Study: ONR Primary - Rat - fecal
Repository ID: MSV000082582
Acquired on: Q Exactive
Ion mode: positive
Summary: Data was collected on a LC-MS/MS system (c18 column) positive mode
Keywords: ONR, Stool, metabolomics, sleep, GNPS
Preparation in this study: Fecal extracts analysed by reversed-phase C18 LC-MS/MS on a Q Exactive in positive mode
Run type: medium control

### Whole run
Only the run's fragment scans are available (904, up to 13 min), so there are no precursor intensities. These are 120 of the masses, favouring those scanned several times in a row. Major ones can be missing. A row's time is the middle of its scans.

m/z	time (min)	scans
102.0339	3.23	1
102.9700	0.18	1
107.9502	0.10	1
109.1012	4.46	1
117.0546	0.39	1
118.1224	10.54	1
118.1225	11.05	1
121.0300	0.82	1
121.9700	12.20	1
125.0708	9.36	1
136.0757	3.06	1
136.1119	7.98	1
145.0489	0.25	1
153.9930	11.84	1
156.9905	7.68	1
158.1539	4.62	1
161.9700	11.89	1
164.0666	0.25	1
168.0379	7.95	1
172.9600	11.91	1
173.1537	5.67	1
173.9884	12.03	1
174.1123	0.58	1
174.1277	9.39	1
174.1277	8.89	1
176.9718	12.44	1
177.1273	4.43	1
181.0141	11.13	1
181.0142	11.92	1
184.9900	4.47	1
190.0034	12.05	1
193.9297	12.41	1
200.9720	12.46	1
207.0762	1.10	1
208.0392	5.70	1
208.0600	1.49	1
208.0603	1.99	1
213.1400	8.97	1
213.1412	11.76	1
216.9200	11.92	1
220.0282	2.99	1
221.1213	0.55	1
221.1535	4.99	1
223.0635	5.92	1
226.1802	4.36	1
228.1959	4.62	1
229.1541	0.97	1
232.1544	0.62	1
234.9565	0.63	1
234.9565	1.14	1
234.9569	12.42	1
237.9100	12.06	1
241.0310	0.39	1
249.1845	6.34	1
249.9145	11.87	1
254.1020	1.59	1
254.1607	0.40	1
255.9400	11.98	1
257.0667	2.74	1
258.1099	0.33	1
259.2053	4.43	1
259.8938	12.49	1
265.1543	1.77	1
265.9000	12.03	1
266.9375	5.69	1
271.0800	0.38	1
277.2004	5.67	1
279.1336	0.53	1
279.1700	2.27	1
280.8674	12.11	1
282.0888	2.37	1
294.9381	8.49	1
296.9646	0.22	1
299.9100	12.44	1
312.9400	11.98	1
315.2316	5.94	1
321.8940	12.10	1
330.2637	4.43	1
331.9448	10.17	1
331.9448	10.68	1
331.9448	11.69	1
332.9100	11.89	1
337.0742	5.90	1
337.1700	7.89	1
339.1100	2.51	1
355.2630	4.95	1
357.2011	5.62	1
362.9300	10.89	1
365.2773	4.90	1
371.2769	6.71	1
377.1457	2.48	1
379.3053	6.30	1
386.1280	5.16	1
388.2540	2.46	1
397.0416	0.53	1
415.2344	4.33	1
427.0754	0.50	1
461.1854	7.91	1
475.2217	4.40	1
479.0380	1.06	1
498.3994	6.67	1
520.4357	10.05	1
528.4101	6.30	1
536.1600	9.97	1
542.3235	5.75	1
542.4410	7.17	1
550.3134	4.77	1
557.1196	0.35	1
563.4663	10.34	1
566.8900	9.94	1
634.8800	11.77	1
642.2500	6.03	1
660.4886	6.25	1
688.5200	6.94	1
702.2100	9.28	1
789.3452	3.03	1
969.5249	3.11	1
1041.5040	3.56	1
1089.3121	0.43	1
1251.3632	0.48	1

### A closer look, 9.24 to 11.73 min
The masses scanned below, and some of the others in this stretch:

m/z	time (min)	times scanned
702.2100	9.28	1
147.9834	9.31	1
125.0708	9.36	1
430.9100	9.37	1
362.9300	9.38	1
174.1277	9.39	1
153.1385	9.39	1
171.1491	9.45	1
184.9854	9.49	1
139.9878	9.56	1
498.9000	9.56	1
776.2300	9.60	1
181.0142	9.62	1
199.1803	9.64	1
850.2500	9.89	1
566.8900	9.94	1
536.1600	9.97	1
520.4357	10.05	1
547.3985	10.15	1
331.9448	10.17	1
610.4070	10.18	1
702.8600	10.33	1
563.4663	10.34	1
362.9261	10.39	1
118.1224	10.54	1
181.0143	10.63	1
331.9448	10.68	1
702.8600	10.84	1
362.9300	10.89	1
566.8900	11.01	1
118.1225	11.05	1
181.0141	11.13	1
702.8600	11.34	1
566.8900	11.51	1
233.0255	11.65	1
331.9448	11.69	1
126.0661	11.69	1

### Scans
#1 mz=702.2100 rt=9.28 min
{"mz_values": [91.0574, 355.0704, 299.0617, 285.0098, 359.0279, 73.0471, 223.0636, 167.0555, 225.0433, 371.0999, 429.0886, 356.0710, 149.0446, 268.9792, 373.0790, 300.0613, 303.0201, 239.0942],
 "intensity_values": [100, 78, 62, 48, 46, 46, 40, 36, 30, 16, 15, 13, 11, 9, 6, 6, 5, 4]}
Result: Likely siloxane background ion. Estimated probability 0.95.

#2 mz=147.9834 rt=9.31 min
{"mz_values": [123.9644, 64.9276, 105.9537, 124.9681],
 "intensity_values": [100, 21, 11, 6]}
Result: Likely inorganic or metal-containing ion. Estimated probability 0.80.

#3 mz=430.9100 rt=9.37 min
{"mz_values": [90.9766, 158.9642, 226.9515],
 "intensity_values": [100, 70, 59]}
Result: Likely salt cluster ion. Estimated probability 0.80.

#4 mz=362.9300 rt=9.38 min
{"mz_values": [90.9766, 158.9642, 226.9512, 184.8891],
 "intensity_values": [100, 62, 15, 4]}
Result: Likely salt cluster ion. Estimated probability 0.97.

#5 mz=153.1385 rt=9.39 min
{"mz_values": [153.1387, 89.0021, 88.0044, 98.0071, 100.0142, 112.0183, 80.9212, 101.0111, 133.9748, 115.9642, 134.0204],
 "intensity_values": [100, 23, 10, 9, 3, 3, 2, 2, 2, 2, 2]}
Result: Best ion formula, uncertain: C9H17N2+. Another ion of the same compound would help confirm this.

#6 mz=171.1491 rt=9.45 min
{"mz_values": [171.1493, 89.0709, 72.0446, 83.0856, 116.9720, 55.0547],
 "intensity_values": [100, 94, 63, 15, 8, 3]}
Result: Likely formula C9H18N2O ([M+H]+, ion C9H19N2O+). Estimated probability 0.90.
Possible structures for C9H18N2O [M+H]+ (probability): 3-Cyclohexyl-1,1-dimethylurea, CN(C)C(=O)NC1CCCCC1: 0.28 | something else: 0.72
Assigned peaks: m/z 72.0446 C3H6NO+ (loss of C6H13N) | m/z 83.0856 C6H11+ (loss of C3H8N2O) | m/z 89.0709 C3H9N2O+ (loss of C6H10) | m/z 171.1493 C9H19N2O+ precursor

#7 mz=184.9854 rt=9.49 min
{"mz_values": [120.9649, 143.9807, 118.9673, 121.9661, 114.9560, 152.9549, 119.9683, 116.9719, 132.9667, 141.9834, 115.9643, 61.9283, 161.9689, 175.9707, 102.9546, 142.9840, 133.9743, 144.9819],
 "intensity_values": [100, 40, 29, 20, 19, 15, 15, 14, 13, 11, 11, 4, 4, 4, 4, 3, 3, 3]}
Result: Likely inorganic or metal-containing ion. Estimated probability 0.80.

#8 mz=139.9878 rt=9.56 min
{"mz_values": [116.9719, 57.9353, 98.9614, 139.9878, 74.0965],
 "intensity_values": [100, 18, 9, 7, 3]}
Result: Likely inorganic or metal-containing ion. Estimated probability 0.80.

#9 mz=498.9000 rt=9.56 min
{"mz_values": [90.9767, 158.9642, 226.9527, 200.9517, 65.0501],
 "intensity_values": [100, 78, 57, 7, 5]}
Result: Likely salt cluster ion. Estimated probability 0.96.

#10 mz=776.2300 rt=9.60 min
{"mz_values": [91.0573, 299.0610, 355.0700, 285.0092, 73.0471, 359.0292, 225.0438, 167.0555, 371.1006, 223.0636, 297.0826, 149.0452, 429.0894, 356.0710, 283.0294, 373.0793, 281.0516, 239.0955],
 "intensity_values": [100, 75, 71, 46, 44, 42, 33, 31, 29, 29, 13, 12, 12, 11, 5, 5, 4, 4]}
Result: Likely siloxane background ion. Estimated probability 0.95.

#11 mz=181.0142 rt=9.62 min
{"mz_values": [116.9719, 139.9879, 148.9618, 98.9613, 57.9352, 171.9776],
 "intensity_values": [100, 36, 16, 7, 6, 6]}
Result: Likely inorganic or metal-containing ion. Estimated probability 0.80.

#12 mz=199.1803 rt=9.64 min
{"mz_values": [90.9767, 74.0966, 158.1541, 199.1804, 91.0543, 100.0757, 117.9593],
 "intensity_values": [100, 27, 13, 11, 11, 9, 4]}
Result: Best ion formula, uncertain: C11H23N2O+. Much of the strong signal is not assigned to this ion.

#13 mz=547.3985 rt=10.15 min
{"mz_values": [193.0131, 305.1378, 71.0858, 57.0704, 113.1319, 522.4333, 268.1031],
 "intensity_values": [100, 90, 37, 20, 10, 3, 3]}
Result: The ion is C33H55O6+. Estimated probability 1.00.
Assigned peaks: m/z 57.0704 C4H9+ | m/z 71.0858 C5H11+ | m/z 113.1319 C8H17+ | m/z 193.0131 C9H5O5+ | m/z 305.1378 C17H21O5+

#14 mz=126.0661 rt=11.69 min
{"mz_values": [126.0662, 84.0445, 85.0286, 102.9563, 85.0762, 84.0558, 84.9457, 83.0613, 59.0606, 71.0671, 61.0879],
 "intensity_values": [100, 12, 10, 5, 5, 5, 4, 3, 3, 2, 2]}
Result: Likely formula C5H7N3O ([M+H]+, ion C5H8N3O+).

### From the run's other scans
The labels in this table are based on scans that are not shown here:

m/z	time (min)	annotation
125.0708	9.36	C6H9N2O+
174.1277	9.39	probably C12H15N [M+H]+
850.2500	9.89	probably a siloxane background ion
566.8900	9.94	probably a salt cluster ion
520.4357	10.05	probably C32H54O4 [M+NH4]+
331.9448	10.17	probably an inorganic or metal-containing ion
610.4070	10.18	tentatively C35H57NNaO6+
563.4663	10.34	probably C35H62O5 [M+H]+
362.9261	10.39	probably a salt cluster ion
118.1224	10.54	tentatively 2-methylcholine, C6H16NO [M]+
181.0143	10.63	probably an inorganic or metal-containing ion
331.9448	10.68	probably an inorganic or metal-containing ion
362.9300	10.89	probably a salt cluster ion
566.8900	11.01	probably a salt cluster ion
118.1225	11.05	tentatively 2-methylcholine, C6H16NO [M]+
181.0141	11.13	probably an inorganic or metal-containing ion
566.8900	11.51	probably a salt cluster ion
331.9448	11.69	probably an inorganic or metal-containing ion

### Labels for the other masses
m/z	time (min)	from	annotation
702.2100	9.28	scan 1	probably a siloxane background ion
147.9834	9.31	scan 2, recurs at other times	probably an inorganic or metal-containing ion (perhaps background, or a peak's tail)
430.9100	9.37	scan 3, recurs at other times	probably a salt cluster ion (perhaps background, or a peak's tail)
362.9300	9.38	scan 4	probably a salt cluster ion
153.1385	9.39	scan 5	tentatively C9H17N2+
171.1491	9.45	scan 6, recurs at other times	probably C9H18N2O [M+H]+ (perhaps background, or a peak's tail)
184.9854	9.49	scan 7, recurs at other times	probably an inorganic or metal-containing ion (perhaps background, or a peak's tail)
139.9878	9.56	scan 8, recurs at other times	probably an inorganic or metal-containing ion (perhaps background, or a peak's tail)
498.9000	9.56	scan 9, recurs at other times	probably a salt cluster ion (perhaps background, or a peak's tail)
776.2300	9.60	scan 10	probably a siloxane background ion
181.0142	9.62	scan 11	probably an inorganic or metal-containing ion
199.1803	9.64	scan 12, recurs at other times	tentatively C11H23N2O+ (the spectrum may be mixed) (perhaps background, or a peak's tail)
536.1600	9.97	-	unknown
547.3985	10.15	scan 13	C33H55O6+
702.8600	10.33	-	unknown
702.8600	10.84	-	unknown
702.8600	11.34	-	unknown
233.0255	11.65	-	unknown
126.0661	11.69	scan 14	probably C5H7N3O [M+H]+